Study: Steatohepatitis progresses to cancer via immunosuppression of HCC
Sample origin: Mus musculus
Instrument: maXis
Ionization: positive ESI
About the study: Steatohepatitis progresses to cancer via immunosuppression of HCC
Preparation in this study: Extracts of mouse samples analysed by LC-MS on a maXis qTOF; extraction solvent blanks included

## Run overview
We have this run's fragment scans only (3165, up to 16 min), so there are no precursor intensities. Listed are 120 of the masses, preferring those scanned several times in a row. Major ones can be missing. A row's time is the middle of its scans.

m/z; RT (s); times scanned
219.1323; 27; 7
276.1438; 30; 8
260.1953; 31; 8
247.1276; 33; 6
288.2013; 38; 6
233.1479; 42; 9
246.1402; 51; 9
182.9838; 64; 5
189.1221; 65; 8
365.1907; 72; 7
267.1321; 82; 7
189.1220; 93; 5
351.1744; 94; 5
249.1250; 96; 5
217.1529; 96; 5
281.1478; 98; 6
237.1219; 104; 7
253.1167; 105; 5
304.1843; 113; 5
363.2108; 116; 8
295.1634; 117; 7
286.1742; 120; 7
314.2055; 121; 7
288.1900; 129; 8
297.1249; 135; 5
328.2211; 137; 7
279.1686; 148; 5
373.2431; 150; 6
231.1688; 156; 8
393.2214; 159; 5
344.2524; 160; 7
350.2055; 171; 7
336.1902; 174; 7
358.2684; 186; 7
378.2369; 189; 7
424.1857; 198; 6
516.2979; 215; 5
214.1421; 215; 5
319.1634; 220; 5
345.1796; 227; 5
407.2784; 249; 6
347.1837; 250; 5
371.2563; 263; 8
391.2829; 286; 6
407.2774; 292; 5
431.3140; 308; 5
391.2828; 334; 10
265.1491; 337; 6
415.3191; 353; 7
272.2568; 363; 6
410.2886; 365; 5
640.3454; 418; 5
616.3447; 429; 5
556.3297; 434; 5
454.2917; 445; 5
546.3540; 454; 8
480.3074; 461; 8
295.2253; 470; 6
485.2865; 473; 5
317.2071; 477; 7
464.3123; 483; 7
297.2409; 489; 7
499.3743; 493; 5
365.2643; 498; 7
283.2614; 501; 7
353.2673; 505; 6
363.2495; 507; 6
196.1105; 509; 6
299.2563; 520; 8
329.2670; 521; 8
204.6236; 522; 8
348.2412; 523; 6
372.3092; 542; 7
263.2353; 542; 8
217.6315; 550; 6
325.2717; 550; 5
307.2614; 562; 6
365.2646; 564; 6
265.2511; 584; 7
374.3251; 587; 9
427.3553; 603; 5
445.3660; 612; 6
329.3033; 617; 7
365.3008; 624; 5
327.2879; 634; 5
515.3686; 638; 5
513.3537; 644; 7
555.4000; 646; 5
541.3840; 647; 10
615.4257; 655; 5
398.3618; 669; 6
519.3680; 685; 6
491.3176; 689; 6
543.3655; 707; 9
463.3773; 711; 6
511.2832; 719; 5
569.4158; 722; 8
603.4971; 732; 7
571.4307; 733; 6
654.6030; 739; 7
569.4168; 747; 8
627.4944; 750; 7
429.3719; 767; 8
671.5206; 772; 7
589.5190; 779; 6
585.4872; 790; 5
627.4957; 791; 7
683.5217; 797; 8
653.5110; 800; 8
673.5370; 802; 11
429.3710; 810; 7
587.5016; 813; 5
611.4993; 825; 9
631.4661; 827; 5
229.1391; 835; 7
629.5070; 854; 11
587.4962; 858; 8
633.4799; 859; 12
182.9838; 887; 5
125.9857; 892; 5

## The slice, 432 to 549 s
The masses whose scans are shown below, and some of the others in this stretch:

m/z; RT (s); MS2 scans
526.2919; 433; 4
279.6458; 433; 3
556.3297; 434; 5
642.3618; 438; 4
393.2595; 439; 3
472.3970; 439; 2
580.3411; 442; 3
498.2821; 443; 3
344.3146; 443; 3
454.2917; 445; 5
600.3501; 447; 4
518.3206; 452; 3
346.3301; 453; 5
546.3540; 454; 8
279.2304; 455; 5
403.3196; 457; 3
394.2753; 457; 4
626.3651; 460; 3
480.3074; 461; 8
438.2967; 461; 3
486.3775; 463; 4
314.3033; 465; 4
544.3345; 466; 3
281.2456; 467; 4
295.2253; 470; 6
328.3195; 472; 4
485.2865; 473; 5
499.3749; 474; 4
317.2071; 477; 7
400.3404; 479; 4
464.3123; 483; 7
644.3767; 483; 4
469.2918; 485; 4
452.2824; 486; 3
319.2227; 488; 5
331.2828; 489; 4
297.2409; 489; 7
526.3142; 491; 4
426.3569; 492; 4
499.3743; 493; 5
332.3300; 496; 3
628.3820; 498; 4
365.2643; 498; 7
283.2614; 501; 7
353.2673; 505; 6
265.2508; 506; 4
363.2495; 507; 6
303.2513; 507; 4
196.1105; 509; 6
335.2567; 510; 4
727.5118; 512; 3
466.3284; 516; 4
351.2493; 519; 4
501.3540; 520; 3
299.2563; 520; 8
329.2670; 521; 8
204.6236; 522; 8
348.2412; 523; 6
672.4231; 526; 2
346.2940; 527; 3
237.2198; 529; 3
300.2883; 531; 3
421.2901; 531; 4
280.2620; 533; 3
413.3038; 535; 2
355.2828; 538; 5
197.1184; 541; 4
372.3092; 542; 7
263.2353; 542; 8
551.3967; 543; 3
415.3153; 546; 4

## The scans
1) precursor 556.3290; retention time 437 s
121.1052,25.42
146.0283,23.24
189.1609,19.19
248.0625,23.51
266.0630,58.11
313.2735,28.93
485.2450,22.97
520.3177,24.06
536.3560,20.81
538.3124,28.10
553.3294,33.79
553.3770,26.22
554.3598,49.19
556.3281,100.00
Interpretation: Formula: undetermined. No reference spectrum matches.

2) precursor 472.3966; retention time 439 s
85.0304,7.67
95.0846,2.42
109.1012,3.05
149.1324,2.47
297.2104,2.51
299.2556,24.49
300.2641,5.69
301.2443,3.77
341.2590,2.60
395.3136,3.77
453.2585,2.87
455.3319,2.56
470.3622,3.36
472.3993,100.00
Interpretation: Ion formula probably C27H54NO5+. Confidence 0.59.
Fragment ions:
  95.0846 C7H11+
  109.1012 C8H13+
  149.1324 C11H17+
  299.2556 C18H35O3+ loss of C9H19NO2
  395.3136 C24H43O4+
  472.3993 C27H54NO5+ precursor

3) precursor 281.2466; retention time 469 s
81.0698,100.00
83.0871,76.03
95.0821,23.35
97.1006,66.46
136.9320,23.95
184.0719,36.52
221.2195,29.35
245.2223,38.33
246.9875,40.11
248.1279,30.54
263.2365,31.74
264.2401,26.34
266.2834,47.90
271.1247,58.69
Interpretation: Precursor loses H2O to 263.2365. Low-mass fragments fit 97.1006 C7H13+, 81.0698 C6H9+. Formula: undetermined. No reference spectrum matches.

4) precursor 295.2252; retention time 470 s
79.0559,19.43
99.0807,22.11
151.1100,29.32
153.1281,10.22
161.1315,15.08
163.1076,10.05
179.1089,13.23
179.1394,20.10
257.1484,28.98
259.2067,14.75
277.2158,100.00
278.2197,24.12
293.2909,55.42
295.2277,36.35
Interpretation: The ion is C18H31O3+.

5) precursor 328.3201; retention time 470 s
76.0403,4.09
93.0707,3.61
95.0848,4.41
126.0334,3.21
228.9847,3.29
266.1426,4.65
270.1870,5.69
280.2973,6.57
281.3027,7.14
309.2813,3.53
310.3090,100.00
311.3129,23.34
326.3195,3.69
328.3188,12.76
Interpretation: Ion C20H42NO2+, likely [M+H]+ of C20H41NO2; structure open. Confidence 0.77.
Fragment ions:
  95.0848 C7H11+
  280.2973 C19H38N+ loss of CH4O2
  310.3090 C20H40NO+ loss of H2O
  328.3188 C20H42NO2+ precursor

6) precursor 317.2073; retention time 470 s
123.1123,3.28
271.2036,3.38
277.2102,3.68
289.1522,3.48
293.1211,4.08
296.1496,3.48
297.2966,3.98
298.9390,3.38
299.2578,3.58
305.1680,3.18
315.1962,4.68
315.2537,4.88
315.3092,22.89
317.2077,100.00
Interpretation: Ion formula probably C20H29O3+. A better scan would help confirm this.

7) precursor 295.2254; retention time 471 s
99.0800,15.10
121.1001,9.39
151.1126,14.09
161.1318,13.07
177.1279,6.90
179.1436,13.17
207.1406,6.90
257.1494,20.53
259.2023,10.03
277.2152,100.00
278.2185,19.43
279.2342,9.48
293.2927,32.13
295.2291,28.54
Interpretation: Ion C18H31O3+, likely [M+H]+ of C18H30O3; structure open. Confidence 0.90.
Fragment ions:
  99.0800 C6H11O+ loss of C12H20O2
  121.1001 C9H13+ loss of C9H18O3
  161.1318 C12H17+ loss of C6H14O3
  177.1279 C12H17O+ loss of C6H14O2
  179.1436 C12H19O+ loss of C6H12O2
  277.2152 C18H29O2+ loss of H2O

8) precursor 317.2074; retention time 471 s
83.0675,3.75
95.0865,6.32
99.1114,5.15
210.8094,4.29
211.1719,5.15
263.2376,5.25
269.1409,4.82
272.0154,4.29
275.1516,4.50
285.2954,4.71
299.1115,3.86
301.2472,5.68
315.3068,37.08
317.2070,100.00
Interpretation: Formula: undetermined. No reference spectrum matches.

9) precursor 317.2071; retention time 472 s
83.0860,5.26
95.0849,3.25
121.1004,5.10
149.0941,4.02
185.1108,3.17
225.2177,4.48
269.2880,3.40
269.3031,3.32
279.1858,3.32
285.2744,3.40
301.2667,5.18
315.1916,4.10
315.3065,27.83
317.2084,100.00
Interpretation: Low-mass fragments fit 121.1004 C9H13+, 95.0849 C7H11+, 83.0860 C6H11+. Formula: undetermined. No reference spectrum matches.

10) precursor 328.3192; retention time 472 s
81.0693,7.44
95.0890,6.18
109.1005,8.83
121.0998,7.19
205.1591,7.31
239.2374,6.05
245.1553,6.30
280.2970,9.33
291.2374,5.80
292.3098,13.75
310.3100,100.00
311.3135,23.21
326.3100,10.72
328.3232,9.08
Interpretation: Ion C20H42NO2+, likely [M+H]+ of C20H41NO2; structure open. Confidence 0.81.
Fragment ions:
  81.0693 C6H9+
  109.1005 C8H13+
  121.0998 C9H13+
  239.2374 C16H31O+ loss of C4H11NO
  280.2970 C19H38N+ loss of CH4O2
  310.3100 C20H40NO+ loss of H2O
  328.3232 C20H42NO2+ precursor

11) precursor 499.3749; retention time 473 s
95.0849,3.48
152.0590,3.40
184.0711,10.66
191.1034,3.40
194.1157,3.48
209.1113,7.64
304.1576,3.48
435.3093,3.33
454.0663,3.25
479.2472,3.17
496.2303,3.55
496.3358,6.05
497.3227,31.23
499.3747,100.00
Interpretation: Low-mass fragments fit 95.0849 C7H11+. Formula: undetermined. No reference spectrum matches.

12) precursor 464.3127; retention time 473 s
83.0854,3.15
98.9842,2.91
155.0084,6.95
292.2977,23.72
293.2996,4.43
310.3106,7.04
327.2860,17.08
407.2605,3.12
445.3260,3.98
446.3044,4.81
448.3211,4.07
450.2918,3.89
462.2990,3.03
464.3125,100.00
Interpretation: A weak lead: LPE O-18:2, C23H46NO6P, [M+H]+. Confidence 0.53.
Fragment ions:
  83.0854 C6H11+
  98.9842 H4O4P+
  292.2977 C20H38N+ loss of C3H9O6P
  310.3106 C20H40NO+ loss of C3H7O5P
  327.2860 C20H39O3+ loss of C3H8NO3P
  446.3044 C23H45NO5P+ loss of H2O
  464.3125 C23H47NO6P+ precursor

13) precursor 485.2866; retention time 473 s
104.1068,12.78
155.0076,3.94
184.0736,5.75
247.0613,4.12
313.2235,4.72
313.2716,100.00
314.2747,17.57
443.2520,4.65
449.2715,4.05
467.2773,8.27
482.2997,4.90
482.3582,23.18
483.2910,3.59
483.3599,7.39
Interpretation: A weak lead: LPG 16:0, C22H45O9P, [M+H]+. A better scan would help confirm this. Confidence 0.69.
Fragment ions:
  313.2716 C19H37O3+ loss of C3H9O6P
  467.2773 C22H44O8P+ loss of H2O

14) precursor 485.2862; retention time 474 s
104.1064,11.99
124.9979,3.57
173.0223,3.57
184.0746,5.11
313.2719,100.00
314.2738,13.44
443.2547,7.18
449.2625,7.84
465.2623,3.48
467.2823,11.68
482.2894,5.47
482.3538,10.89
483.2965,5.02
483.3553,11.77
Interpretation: Likely the lipid LPG 16:0 (C22H45O9P, [M+H]+). Confidence 0.74.
Fragment ions:
  313.2719 C19H37O3+ loss of C3H9O6P
  449.2625 C22H42O7P+ loss of 2 H2O

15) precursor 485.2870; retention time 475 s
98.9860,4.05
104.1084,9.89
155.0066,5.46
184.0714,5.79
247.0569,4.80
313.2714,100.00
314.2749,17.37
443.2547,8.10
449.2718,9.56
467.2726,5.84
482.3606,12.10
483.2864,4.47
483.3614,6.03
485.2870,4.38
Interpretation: Likely the lipid LPG 16:0 (C22H45O9P, [M+H]+). Confidence 0.74.
Fragment ions:
  247.0569 C6H16O8P+
  313.2714 C19H37O3+ loss of C3H9O6P
  467.2726 C22H44O8P+ loss of H2O
  485.2870 C22H46O9P+ precursor

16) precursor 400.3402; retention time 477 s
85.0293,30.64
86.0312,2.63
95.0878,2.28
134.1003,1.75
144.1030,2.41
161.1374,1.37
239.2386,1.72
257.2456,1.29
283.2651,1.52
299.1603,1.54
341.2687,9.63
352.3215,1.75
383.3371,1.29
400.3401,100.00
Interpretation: The ion is C23H46NO4+. A better scan would help confirm this.

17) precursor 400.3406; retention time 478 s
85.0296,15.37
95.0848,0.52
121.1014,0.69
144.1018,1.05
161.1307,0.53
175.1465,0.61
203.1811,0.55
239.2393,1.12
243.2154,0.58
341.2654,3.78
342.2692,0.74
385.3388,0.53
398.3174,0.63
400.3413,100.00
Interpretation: The ion is C23H46NO4+. A better scan would help confirm this.

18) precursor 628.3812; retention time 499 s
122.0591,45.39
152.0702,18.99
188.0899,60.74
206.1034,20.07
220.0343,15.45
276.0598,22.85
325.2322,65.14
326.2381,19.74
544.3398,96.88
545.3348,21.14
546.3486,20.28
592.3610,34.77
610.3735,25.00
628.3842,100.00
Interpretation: Precursor loses H2O to 610.3735, 2 H2O to 592.3610. Formula: undetermined. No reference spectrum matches.

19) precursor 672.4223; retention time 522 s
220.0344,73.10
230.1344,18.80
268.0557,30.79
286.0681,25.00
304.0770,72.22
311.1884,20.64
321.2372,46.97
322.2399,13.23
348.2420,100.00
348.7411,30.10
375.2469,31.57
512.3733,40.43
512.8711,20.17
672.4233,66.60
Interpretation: Formula: undetermined. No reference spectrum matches.

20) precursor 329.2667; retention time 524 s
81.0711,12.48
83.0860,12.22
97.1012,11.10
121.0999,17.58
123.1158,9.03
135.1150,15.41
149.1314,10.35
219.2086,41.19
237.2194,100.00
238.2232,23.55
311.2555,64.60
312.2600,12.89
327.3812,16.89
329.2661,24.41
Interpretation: The ion is C19H37O4+. Confidence 1.00.
Fragment ions:
  83.0860 C6H11+
  97.1012 C7H13+
  121.0999 C9H13+
  123.1158 C9H15+
  149.1314 C11H17+
  219.2086 C16H27+
  237.2194 C16H29O+ loss of C3H8O3
  311.2555 C19H35O3+ loss of H2O
  329.2661 C19H37O4+ precursor

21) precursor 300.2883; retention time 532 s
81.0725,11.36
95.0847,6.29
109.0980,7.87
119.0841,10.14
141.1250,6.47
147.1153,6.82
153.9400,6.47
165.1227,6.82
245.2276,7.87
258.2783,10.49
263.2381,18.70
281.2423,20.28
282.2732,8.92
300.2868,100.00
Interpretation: Ion formula probably C18H38NO2+.

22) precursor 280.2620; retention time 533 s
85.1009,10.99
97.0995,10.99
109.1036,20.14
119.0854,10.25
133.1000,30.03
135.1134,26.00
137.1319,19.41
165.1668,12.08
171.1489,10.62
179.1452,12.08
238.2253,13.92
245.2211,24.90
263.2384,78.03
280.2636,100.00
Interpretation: The ion is C18H34NO+.

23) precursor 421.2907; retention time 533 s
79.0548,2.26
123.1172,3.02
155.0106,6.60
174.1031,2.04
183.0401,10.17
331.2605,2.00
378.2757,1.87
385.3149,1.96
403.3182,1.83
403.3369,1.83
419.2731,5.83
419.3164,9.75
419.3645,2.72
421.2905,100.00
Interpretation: Precursor loses HCl to 385.3149. Low-mass fragments fit 123.1172 C9H15+, 79.0548 C6H7+. Formula: undetermined. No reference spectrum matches.

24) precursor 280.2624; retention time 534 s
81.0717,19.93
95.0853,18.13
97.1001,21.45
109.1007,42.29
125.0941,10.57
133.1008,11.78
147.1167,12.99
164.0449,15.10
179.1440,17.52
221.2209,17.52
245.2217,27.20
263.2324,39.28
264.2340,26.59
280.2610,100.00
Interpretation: A weak lead: FA 18:2 amide, C18H33NO, [M+H]+.

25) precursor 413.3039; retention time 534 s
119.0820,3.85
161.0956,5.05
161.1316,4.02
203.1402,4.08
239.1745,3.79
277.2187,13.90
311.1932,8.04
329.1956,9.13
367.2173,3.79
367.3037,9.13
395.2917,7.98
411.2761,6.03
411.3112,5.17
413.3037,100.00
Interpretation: Ion formula probably C27H41O3+.

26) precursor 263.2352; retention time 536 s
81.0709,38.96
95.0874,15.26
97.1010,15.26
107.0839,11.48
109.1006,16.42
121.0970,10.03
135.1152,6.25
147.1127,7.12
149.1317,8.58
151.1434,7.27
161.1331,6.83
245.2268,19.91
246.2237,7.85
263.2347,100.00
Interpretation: The ion is C18H31O+. Possibly formed in the source.

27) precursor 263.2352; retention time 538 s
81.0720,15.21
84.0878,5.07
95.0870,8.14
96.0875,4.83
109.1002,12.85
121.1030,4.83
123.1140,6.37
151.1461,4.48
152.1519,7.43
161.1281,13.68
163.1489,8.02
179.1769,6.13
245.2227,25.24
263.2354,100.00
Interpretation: The ion is C18H31O+. A better scan would help confirm this.

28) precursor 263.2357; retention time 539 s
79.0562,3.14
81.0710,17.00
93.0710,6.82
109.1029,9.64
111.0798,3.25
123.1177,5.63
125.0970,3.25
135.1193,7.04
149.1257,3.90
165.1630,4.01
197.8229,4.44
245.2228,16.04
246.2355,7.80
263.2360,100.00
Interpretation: The ion is C18H31O+. A better scan would help confirm this.

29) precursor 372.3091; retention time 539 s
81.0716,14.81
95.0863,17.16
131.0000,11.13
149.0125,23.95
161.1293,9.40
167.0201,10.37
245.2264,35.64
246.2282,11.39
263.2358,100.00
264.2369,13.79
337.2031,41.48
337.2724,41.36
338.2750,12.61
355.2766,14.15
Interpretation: A weak lead: MG 18:2, C21H38O4, [M+NH4]+. A better scan would help confirm this. Confidence 0.65.
Fragment ions:
  95.0863 C7H11+
  245.2264 C18H29+
  263.2358 C18H31O+
  337.2724 C21H37O3+ loss of H2O + NH3

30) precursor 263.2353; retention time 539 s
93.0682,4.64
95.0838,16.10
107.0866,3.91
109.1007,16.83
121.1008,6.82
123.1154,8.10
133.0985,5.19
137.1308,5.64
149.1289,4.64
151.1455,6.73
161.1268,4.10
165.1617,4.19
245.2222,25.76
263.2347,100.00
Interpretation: The ion is C18H31O+. A better scan would help confirm this.

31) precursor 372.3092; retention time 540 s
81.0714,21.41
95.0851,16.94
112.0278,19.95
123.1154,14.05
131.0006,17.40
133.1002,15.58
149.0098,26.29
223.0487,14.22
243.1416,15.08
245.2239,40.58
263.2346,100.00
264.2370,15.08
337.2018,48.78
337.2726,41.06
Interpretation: Ion C21H42NO4+, likely [M+NH4]+ of C21H38O4; structure open. Confidence 0.96.
Fragment ions:
  95.0851 C7H11+
  123.1154 C9H15+
  133.1002 C10H13+
  245.2239 C18H29+
  263.2346 C18H31O+
  337.2726 C21H37O3+ loss of H2O + NH3

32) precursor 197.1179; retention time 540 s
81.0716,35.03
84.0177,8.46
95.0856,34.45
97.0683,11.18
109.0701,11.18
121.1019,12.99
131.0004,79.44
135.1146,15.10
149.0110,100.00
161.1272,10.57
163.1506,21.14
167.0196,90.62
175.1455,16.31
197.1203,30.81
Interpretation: Low-mass fragments fit 95.0856 C7H11+. Formula: undetermined. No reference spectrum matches.

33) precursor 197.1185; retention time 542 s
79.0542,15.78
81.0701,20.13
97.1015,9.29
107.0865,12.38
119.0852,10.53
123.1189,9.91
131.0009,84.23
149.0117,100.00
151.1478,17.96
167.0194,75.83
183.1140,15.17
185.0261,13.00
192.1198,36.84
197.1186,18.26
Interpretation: Low-mass fragments fit 119.0852 C9H11+, 97.1015 C7H13+, 81.0701 C6H9+, 79.0542 C6H7+. Formula: undetermined. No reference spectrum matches.

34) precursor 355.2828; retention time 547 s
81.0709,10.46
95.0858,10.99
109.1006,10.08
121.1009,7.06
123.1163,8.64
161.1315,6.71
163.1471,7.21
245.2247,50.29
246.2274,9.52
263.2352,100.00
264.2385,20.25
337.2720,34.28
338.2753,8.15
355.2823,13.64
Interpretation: Elutes with scan 29, and together they fit one molecule, C21H38O4, as [M+NH4]+ there and [M+H]+ here. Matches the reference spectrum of MG 18:2: C21H38O4, ion [M+H]+.
Fragment ions:
  95.0858 C7H11+
  109.1006 C8H13+
  121.1009 C9H13+
  123.1163 C9H15+
  161.1315 C12H17+
  163.1471 C12H19+ loss of C9H20O4
  245.2247 C18H29+
  263.2352 C18H31O+ loss of C3H8O3
  337.2720 C21H37O3+ loss of H2O
  355.2823 C21H39O4+ precursor

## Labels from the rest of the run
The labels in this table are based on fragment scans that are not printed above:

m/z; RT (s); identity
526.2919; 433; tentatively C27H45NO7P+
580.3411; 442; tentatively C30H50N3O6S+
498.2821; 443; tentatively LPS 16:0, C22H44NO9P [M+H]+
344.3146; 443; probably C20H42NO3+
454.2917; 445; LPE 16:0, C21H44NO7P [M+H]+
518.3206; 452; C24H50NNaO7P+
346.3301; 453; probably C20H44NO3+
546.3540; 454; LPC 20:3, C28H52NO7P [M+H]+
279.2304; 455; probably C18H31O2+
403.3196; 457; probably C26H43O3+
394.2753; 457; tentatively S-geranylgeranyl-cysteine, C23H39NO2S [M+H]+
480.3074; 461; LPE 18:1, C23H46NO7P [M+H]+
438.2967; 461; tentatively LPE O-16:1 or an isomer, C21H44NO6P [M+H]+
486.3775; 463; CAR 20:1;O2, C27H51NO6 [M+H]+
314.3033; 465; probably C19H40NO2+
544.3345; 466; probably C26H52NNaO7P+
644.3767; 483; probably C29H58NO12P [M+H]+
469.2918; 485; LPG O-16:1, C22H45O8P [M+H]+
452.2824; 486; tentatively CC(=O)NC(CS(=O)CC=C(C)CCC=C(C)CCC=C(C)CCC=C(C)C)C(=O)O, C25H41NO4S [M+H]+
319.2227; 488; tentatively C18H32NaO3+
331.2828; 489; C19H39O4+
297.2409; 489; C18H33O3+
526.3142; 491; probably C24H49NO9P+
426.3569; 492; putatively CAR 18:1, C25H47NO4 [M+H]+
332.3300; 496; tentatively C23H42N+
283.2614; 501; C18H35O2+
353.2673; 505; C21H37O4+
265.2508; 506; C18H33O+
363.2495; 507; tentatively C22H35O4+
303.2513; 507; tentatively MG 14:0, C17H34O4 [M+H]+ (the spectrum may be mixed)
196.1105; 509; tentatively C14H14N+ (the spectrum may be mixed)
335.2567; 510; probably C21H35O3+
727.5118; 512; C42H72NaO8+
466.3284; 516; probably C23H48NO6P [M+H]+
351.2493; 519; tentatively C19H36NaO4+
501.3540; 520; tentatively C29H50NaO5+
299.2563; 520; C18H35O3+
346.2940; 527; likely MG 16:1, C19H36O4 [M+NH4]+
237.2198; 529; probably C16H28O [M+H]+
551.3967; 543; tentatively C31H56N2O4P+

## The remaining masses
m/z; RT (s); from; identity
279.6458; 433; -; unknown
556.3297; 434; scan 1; unknown
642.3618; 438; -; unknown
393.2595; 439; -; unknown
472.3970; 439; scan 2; tentatively C27H54NO5+
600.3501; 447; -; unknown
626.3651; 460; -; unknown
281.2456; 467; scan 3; unknown
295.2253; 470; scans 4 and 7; probably C18H30O3 [M+H]+
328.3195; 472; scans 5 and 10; probably C20H41NO2 [M+H]+
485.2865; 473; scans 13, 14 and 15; likely LPG 16:0, C22H45O9P [M+H]+
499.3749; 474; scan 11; unknown
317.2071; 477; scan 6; tentatively C20H29O3+
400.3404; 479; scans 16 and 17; probably C23H46NO4+
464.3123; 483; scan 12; tentatively LPE O-18:2, C23H46NO6P [M+H]+
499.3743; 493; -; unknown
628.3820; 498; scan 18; unknown
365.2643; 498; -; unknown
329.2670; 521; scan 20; C19H37O4+
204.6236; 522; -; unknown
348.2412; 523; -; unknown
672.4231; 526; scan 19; unknown
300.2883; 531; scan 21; tentatively C18H38NO2+
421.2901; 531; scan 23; unknown
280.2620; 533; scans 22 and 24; tentatively FA 18:2 amide, C18H33NO [M+H]+
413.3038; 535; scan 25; tentatively C27H41O3+
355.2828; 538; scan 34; putatively MG 18:2, C21H38O4 [M+H]+
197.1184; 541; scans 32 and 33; unknown
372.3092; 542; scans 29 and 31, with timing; probably [M+NH4]+ of the molecule that gives 355.2828 (putatively MG 18:2)
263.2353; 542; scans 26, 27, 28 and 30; probably C18H31O+
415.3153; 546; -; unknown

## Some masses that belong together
- At 538 s, 2 masses probably come from one molecule, putatively MG 18:2 (C21H38O4): 355.2828 [M+H]+ and 372.3092 [M+NH4]+.